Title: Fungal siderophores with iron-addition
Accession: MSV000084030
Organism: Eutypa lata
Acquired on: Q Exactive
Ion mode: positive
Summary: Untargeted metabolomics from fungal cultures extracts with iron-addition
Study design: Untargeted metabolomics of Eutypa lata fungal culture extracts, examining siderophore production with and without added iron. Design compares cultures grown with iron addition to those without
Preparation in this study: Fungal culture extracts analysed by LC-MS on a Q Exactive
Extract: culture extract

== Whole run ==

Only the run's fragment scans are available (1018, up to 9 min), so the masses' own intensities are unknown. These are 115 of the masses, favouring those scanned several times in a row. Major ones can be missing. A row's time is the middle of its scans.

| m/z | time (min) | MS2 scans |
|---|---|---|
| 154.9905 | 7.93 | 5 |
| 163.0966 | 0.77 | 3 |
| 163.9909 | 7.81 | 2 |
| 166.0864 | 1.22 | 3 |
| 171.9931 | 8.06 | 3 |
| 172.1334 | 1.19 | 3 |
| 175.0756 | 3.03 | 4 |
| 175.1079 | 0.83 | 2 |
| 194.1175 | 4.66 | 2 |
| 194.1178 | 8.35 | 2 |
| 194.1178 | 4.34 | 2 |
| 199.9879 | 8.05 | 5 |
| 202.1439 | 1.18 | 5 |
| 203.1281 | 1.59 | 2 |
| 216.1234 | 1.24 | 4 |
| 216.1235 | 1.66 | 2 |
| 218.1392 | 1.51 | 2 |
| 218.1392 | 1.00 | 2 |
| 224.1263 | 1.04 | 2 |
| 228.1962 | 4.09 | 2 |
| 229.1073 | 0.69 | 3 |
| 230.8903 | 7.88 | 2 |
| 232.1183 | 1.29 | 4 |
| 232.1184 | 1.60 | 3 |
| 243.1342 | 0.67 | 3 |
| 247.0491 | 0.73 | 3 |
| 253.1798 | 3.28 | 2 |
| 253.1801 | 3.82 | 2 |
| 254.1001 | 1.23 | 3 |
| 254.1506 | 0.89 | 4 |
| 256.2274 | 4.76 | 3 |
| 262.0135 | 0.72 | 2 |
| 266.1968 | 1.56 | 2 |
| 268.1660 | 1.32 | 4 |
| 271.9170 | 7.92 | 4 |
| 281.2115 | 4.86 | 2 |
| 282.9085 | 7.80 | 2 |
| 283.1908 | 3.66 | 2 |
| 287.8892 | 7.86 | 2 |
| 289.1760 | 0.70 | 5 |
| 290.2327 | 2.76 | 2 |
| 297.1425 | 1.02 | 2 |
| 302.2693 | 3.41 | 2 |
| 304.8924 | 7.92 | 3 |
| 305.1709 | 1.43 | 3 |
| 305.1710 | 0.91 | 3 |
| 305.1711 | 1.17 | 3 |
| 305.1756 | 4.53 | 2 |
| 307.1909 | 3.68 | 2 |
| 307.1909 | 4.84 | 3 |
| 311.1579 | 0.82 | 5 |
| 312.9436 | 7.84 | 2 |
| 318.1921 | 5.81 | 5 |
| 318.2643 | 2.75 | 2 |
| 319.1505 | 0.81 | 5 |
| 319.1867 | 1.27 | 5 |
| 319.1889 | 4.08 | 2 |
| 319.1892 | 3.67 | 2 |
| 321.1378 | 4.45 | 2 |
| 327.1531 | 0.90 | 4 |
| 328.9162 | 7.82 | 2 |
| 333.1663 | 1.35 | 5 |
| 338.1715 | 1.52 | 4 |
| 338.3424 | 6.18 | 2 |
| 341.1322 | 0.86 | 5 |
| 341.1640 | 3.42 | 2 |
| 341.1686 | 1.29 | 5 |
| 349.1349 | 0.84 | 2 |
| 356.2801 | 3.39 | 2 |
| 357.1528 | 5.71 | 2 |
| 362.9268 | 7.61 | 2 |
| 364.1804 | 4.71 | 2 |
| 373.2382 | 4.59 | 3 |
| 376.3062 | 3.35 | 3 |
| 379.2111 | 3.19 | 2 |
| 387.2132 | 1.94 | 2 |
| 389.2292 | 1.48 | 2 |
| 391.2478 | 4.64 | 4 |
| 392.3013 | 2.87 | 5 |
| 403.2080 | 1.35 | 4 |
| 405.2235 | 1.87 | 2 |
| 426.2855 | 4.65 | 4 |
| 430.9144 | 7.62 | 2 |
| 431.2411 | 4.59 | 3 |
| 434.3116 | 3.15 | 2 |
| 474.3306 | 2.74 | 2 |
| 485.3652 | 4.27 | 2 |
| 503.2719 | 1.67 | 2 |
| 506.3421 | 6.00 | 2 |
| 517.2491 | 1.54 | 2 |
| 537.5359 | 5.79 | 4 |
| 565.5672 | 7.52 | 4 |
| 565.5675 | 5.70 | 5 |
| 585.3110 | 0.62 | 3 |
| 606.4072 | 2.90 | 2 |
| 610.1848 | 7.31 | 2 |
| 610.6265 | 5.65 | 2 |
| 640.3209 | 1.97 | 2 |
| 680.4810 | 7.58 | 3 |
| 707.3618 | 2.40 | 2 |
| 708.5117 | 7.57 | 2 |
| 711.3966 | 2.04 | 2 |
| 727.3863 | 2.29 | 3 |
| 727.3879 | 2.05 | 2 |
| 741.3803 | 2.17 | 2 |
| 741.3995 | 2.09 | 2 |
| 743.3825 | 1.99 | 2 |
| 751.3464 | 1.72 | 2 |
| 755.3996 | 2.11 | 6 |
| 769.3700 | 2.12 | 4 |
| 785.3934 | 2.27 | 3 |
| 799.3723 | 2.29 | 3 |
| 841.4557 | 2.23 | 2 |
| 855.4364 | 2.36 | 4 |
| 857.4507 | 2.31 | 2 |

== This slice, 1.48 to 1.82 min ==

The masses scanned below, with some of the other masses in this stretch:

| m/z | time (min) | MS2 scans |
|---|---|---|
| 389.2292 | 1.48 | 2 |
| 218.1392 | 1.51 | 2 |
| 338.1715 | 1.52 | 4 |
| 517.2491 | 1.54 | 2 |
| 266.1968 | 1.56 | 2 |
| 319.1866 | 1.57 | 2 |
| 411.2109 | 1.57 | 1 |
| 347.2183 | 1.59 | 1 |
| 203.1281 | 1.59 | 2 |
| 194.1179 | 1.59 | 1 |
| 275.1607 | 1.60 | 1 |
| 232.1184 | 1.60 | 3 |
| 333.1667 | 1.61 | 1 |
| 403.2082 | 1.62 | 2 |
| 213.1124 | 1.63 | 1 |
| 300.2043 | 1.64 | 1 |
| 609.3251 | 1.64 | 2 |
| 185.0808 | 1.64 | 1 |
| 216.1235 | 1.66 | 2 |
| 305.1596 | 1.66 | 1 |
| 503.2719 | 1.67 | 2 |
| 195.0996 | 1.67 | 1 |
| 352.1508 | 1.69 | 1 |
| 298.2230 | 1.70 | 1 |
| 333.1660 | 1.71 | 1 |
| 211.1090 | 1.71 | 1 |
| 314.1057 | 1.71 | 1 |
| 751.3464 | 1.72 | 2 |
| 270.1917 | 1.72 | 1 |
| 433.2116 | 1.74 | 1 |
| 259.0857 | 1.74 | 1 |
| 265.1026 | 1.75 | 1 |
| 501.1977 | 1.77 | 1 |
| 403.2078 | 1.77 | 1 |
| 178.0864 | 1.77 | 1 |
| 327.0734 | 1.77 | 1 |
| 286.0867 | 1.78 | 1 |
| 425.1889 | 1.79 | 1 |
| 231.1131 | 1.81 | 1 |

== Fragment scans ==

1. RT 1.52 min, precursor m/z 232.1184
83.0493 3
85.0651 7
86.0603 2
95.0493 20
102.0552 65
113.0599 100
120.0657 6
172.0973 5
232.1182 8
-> Ion C10H18NO5+, likely [M+H]+ of C10H17NO5; structure open. Estimated probability 0.85.
Peak formulas, by exact mass: 232.1182 C10H18NO5+ (precursor); 172.0973 C8H14NO3+ (C2H4O2 lost); 120.0657 C4H10NO3+; 113.0599 C6H9O2+; 102.0552 C4H8NO2+; 95.0493 C6H7O+; 85.0651 C5H9O+
Possible structures for C10H17NO5 [M+H]+ (probability): CC(=CC(=O)N(O)CCCC(=O)O)CCO (in silico) 18%; other 82%

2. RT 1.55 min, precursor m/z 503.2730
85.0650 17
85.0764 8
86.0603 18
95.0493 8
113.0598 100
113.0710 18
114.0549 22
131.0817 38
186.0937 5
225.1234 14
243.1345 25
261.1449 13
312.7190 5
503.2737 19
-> Best ion formula, uncertain: C22H39N4O9+. Estimated probability 0.51.
Peak formulas, by exact mass: 503.2737 C22H39N4O9+ (precursor); 261.1449 C11H21N2O5+; 243.1345 C11H19N2O4+; 225.1234 C11H17N2O3+; 131.0817 C5H11N2O2+; 114.0549 C5H8NO2+; 113.0710 C5H9N2O+; 113.0598 C6H9O2+; 95.0493 C6H7O+; 86.0603 C4H8NO+; 85.0764 C4H9N2+; 85.0650 C5H9O+
Possible structures for C22H38N4O9 [M+H]+ (probability): CC(=CC(=O)N(O)CCCC(N)C(=O)OCCC(C)=CC(=O)N(O)CCCC(N)C(=O)O)CCO 29%; CC(=CC(=O)N(O)CCCC1NC(=O)C(CCCN(O)C(=O)CC(C)(O)CCO)NC1=O)CCO 3%; other 68%

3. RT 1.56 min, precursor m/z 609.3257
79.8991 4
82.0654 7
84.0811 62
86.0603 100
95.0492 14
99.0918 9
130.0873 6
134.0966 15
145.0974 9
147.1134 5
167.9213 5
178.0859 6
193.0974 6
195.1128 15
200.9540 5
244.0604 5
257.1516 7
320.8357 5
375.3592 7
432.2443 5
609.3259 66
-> Formula candidates: C28H45N6O9+, score 0.17. Small ions: 145.0974 C6H13N2O2+, 134.0966 C9H12N+, 99.0918 C5H11N2+, 95.0492 C6H7O+, 86.0603 C4H8NO+, 84.0811 C5H10N+, 82.0654 C5H8N+. Commonly read as 84.0811 (lysine or pipecolate immonium), though other structures fit.

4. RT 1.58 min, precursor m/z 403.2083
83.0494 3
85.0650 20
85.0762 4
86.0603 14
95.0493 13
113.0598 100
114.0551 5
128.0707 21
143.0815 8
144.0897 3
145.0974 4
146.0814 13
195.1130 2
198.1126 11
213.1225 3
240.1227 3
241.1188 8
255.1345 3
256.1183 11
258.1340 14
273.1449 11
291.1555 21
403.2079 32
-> Best ion formula, uncertain: C18H31N2O8+. Estimated probability 0.50.
Peak formulas, by exact mass: 403.2079 C18H31N2O8+ (precursor); 291.1555 C12H23N2O6+; 273.1449 C12H21N2O5+; 258.1340 C12H20NO5+; 256.1183 C12H18NO5+; 241.1188 C11H17N2O4+; 198.1126 C10H16NO3+; 146.0814 C6H12NO3+; 145.0974 C6H13N2O2+; 143.0815 C6H11N2O2+; 128.0707 C6H10NO2+; 114.0551 C5H8NO2+; 113.0598 C6H9O2+; 95.0493 C6H7O+; 86.0603 C4H8NO+; 85.0762 C4H9N2+; 85.0650 C5H9O+

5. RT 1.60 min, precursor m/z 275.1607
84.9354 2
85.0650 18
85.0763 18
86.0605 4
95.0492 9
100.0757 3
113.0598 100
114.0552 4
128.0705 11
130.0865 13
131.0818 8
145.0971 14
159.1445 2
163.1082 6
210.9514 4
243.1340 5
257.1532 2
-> Ion C12H23N2O5+, likely [M+H]+ of C12H22N2O5; structure open. Estimated probability 0.97. Likely class: Carboxylic acids and derivatives.
Peak formulas, by exact mass: 243.1340 C11H19N2O4+ (CH4O lost); 163.1082 C6H15N2O3+; 145.0971 C6H13N2O2+; 131.0818 C5H11N2O2+; 130.0865 C6H12NO2+; 128.0705 C6H10NO2+; 114.0552 C5H8NO2+; 113.0598 C6H9O2+; 95.0492 C6H7O+; 85.0763 C4H9N2+; 85.0650 C5H9O+
Possible structures for C12H22N2O5 [M+H]+ (probability): COC(=O)C(N)CCCN(O)C(=O)C=C(C)CCO (in silico) 19%; other 81%

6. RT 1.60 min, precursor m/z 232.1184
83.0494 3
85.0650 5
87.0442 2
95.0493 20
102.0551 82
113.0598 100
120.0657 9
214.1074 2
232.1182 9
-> Ion C10H18NO5+, likely [M+H]+ of C10H17NO5; structure open. Estimated probability 0.92.
Peak formulas, by exact mass: 232.1182 C10H18NO5+ (precursor); 120.0657 C4H10NO3+; 113.0598 C6H9O2+; 102.0551 C4H8NO2+; 95.0493 C6H7O+; 85.0650 C5H9O+

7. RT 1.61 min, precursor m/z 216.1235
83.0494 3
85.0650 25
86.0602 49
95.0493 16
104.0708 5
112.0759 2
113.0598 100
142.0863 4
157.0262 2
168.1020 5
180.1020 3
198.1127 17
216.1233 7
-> Ion C10H18NO4+, likely [M+H]+ of C10H17NO4; structure open. Estimated probability 0.98. Likely class: Carboxylic acids and derivatives.
Peak formulas, by exact mass: 216.1233 C10H18NO4+ (precursor); 198.1127 C10H16NO3+ (H2O lost); 168.1020 C9H14NO2+ (CH4O2 lost); 113.0598 C6H9O2+; 104.0708 C4H10NO2+; 95.0493 C6H7O+; 86.0602 C4H8NO+; 85.0650 C5H9O+
Possible structures for C10H17NO4 [M+H]+ (probability): Fuscoatramide, CC(=CC(=O)NCCCC(=O)O)CCO 48%; CC(=O)CCCC(=O)NCCCC(=O)O (in silico) 4%; other 48%

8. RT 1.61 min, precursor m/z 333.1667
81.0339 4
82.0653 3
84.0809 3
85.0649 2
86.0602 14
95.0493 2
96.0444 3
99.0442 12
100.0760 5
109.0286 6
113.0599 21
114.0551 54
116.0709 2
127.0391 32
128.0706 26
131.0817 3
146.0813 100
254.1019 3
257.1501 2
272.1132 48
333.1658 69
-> Formula candidates: C14H25N2O7+, score 0.43. Small ions: 146.0813 C6H12NO3+, 128.0706 C6H10NO2+, 127.0391 C6H7O3+, 114.0551 C5H8NO2+, 113.0599 C6H9O2+, 109.0286 C6H5O2+, 100.0760 C5H10NO+, 99.0442 C5H7O2+, 86.0602 C4H8NO+.

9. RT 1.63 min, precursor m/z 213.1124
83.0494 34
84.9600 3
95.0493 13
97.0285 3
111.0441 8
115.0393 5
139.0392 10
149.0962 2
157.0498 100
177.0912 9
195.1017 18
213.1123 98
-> Ion formula C11H17O4+; adduct and structure open. Estimated probability 1.00.
Peak formulas, by exact mass: 213.1123 C11H17O4+ (precursor); 195.1017 C11H15O3+ (H2O lost); 177.0912 C11H13O2+ (2 H2O lost); 157.0498 C7H9O4+ (C4H8 lost); 139.0392 C7H7O3+ (C4H10O lost); 115.0393 C5H7O3+ (C6H10O lost); 111.0441 C6H7O2+; 95.0493 C6H7O+; 83.0494 C5H7O+

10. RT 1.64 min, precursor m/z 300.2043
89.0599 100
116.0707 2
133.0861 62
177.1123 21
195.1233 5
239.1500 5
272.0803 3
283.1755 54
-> Small ions: 89.0599 C4H9O2+. Commonly read as 89.0599 (polyethylene glycol unit), though other structures fit.

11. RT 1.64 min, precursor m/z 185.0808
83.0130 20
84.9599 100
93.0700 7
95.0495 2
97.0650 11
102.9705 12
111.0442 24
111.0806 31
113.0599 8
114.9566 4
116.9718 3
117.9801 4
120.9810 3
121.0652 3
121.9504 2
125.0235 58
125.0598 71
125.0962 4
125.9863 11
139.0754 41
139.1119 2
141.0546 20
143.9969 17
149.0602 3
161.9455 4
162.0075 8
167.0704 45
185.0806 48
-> Best ion formula, uncertain: C9H13O4+. Estimated probability 0.54.
Peak formulas, by exact mass: 185.0806 C9H13O4+ (precursor); 167.0704 C9H11O3+ (H2O lost); 141.0546 C7H9O3+ (C2H4O lost); 139.0754 C8H11O2+ (CH2O2 lost); 125.0598 C7H9O2+ (C2H4O2 lost); 125.0235 C6H5O3+ (C3H8O lost); 113.0599 C6H9O2+ (C3H4O2 lost); 111.0806 C7H11O+ (C2H2O3 lost); 111.0442 C6H7O2+ (C3H6O2 lost); 97.0650 C6H9O+ (C3H4O3 lost); 93.0700 C7H9+ (C2H4O4 lost); 83.0130 C4H3O2+

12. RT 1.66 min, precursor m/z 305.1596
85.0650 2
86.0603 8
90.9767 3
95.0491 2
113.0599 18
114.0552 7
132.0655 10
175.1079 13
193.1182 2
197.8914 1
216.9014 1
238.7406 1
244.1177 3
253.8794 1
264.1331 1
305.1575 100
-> Small ions: 132.0655 C5H10NO3+, 114.0552 C5H8NO2+, 113.0599 C6H9O2+, 95.0491 C6H7O+, 86.0603 C4H8NO+, 85.0650 C5H9O+.

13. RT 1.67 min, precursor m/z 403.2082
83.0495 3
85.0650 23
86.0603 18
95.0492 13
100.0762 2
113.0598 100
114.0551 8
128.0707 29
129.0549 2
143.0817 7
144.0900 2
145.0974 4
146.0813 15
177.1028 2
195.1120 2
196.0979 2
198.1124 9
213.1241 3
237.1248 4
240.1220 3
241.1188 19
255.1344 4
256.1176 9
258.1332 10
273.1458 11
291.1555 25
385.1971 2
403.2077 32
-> Best ion formula, uncertain: C18H31N2O8+. Estimated probability 0.50.
Peak formulas, by exact mass: 403.2077 C18H31N2O8+ (precursor); 291.1555 C12H23N2O6+; 273.1458 C12H21N2O5+; 258.1332 C12H20NO5+; 256.1176 C12H18NO5+; 255.1344 C12H19N2O4+; 241.1188 C11H17N2O4+; 198.1124 C10H16NO3+; 146.0813 C6H12NO3+; 145.0974 C6H13N2O2+; 143.0817 C6H11N2O2+; 128.0707 C6H10NO2+; 114.0551 C5H8NO2+; 113.0598 C6H9O2+; 95.0492 C6H7O+; 86.0603 C4H8NO+; 85.0650 C5H9O+

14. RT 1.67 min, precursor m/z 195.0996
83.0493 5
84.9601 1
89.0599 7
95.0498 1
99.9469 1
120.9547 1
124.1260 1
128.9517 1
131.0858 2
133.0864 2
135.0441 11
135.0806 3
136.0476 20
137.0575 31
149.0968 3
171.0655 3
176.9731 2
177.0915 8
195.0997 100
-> Best ion formula, uncertain: C9H16NaO3+. Estimated probability 0.55.
Peak formulas, by exact mass: 195.0997 C9H16NaO3+ (precursor); 137.0575 C6H10NaO2+ (C3H6O lost); 135.0806 C9H11O+; 133.0864 C6H13O3+ (C3H3Na lost); 95.0498 C6H7O+; 89.0599 C4H9O2+; 83.0493 C5H7O+

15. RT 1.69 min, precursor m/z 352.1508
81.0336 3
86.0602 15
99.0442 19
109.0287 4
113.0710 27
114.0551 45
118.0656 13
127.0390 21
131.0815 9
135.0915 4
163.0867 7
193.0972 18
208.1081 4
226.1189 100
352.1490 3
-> Ion formula C16H22N3O6+; adduct and structure open. Estimated probability 0.94.
Peak formulas, by exact mass: 352.1490 C16H22N3O6+ (precursor); 226.1189 C10H16N3O3+; 193.0972 C10H13N2O2+; 163.0867 C9H11N2O+; 131.0815 C5H11N2O2+; 127.0390 C6H7O3+; 118.0656 C8H8N+; 114.0551 C5H8NO2+; 113.0710 C5H9N2O+; 109.0287 C6H5O2+; 99.0442 C5H7O2+; 86.0602 C4H8NO+

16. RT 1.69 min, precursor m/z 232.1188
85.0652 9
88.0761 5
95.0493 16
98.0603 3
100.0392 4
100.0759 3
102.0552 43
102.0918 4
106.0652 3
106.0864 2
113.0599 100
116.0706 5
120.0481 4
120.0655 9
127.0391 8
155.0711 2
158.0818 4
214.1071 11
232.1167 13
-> Ion C10H18NO5+, likely [M+H]+ of C10H17NO5; structure open. Estimated probability 0.90.
Peak formulas, by exact mass: 232.1167 C10H18NO5+ (precursor); 214.1071 C10H16NO4+ (H2O lost); 158.0818 C7H12NO3+ (C3H6O2 lost); 127.0391 C6H7O3+; 120.0655 C4H10NO3+; 116.0706 C5H10NO2+; 113.0599 C6H9O2+; 102.0552 C4H8NO2+; 95.0493 C6H7O+; 88.0761 C4H10NO+; 85.0652 C5H9O+

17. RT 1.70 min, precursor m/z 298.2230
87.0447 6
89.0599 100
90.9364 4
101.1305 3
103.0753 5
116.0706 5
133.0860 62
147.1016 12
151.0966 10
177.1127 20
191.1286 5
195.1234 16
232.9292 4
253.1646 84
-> Best ion formula, uncertain: C13H32NO6+. Estimated probability 0.61.
Peak formulas, by exact mass: 253.1646 C11H25O6+ (C2H7N lost); 195.1234 C8H19O5+; 151.0966 C6H15O4+; 147.1016 C7H15O3+; 133.0860 C6H13O3+; 103.0753 C5H11O2+; 89.0599 C4H9O2+; 87.0447 C4H7O2+

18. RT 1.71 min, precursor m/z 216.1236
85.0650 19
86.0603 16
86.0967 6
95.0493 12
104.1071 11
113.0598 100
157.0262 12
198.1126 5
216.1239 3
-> Ion formula C10H18NO4+; adduct and structure open. Estimated probability 1.00. Likely class: Carboxylic acids and derivatives.
Peak formulas, by exact mass: 216.1239 C10H18NO4+ (precursor); 198.1126 C10H16NO3+ (H2O lost); 113.0598 C6H9O2+; 104.1071 C5H14NO+; 95.0493 C6H7O+; 86.0967 C5H12N+; 86.0603 C4H8NO+; 85.0650 C5H9O+

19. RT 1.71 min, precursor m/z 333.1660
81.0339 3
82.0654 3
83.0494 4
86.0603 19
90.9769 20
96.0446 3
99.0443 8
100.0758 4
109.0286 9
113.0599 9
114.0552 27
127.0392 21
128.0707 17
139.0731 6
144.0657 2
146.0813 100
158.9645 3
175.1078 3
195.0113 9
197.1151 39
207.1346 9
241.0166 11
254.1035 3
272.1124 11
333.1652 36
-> Small ions: 146.0813 C6H12NO3+, 128.0707 C6H10NO2+, 127.0392 C6H7O3+, 114.0552 C5H8NO2+, 113.0599 C6H9O2+, 109.0286 C6H5O2+, 99.0443 C5H7O2+, 86.0603 C4H8NO+.

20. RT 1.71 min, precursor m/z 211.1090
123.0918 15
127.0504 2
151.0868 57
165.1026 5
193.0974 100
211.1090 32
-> Ion C10H15N2O3+, likely [M+H]+ of C10H14N2O3; structure open. Estimated probability 0.89.
Peak formulas, by exact mass: 211.1090 C10H15N2O3+ (precursor); 193.0974 C10H13N2O2+ (H2O lost); 165.1026 C9H13N2O+ (CH2O2 lost); 151.0868 C8H11N2O+ (C2H4O2 lost); 123.0918 C7H11N2+ (C3H4O3 lost)
Possible structures for C10H14N2O3 [M+H]+ (probability): 3-[2-(oxolan-2-yl)-1H-imidazol-5-yl]propanoic acid, O=C(O)CCc1cnc(C2CCCO2)[nH]1 9%; CC(=O)CCn1cnc(CCC(=O)O)c1 (in silico) 3%; other 88%

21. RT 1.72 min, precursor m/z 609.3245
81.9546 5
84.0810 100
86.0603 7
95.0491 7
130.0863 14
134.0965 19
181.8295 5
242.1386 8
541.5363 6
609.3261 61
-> Formula candidates: C27H49N2O13+, score 0.72. Under C27H49N2O13+: fragments: 242.1386 C12H20NO4+, 134.0965 C9H12N+, 130.0863 C6H12NO2+, 95.0491 C6H7O+, 86.0603 C4H8NO+, 84.0810 C5H10N+.

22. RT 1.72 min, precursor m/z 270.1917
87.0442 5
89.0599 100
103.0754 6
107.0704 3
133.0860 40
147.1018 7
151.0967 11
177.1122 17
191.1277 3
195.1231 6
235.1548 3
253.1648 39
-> Ion C11H28NO6+, likely [M+NH4]+ of C11H24O6; structure open. Estimated probability 0.99. Likely class: Organooxygen compounds.
Peak formulas, by exact mass: 253.1648 C11H25O6+ (NH3 lost); 195.1231 C8H19O5+ (C3H9NO lost); 177.1122 C8H17O4+; 151.0967 C6H15O4+; 147.1018 C7H15O3+; 133.0860 C6H13O3+; 103.0754 C5H11O2+; 89.0599 C4H9O2+; 87.0442 C4H7O2+
Possible structures for C11H24O6 [M+NH4]+ (probability): CC(CO)OCCOCCOCCOCCO (in silico) 10%; CC(O)COCCOCCOCCOCCO 10%; 2,5,8,11,14-Pentaoxahexadecan-16-ol, COCCOCCOCCOCCOCCO 7%; other 73%

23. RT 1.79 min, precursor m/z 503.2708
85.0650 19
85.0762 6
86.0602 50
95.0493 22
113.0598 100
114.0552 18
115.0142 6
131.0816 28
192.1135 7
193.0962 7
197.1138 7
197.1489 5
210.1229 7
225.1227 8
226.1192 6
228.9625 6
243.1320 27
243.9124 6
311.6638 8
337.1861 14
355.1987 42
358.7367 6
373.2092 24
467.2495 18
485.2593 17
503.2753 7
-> Best ion formula, uncertain: C22H39N4O9+. Estimated probability 0.58.
Peak formulas, by exact mass: 503.2753 C22H39N4O9+ (precursor); 485.2593 C22H37N4O8+ (H2O lost); 467.2495 C22H35N4O7+ (2 H2O lost); 373.2092 C16H29N4O6+; 355.1987 C16H27N4O5+; 226.1192 C10H16N3O3+; 225.1227 C11H17N2O3+; 197.1138 C6H17N2O5+; 192.1135 C10H14N3O+; 131.0816 C5H11N2O2+; 115.0142 C3H3N2O3+; 114.0552 C5H8NO2+; 113.0598 C6H9O2+; 95.0493 C6H7O+; 86.0602 C4H8NO+; 85.0762 C4H9N2+; 85.0650 C5H9O+
Possible structures for C22H38N4O9 [M+H]+ (probability): CC(=CC(=O)N(O)CCCC(N)C(=O)OCCC(C)=CC(=O)N(O)CCCC(N)C(=O)O)CCO 22%; CC(=CC(=O)N(O)CCCC1NC(=O)C(CCCN(O)C(=O)CC(C)(O)CCO)NC1=O)CCO 10%; other 68%

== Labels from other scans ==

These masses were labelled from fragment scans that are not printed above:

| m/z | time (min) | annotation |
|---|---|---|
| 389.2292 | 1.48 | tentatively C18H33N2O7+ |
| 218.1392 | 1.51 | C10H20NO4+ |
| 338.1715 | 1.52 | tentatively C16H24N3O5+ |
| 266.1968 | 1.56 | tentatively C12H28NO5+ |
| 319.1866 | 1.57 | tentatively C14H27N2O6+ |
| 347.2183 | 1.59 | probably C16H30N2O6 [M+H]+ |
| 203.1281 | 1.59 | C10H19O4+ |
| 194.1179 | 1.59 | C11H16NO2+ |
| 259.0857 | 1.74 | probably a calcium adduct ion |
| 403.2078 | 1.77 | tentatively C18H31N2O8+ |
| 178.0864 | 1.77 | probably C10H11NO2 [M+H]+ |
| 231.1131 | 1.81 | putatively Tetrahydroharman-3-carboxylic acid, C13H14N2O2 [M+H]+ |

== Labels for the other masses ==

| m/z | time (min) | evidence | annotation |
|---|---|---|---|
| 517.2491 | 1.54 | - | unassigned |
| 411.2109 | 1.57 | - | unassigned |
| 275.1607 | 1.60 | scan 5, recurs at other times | probably C12H22N2O5 [M+H]+ (perhaps background, or a peak's tail) |
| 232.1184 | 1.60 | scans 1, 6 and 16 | probably C10H17NO5 [M+H]+ |
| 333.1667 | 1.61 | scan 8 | unassigned |
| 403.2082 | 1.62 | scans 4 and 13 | tentatively C18H31N2O8+ |
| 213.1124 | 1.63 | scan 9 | C11H17O4+ |
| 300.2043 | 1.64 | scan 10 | unassigned |
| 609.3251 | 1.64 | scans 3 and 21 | unassigned |
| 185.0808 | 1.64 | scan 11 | tentatively C9H13O4+ |
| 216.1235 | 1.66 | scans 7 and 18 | probably C10H17NO4 [M+H]+ |
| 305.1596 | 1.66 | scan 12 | unassigned |
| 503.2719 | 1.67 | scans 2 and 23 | tentatively C22H39N4O9+ |
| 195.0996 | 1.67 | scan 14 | tentatively C9H16NaO3+ |
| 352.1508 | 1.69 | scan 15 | C16H22N3O6+ |
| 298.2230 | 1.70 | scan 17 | tentatively C13H32NO6+ |
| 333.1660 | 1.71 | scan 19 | unassigned |
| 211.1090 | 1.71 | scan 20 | probably C10H14N2O3 [M+H]+ |
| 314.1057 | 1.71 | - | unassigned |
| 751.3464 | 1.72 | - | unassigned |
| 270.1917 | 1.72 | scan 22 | probably C11H24O6 [M+NH4]+ |
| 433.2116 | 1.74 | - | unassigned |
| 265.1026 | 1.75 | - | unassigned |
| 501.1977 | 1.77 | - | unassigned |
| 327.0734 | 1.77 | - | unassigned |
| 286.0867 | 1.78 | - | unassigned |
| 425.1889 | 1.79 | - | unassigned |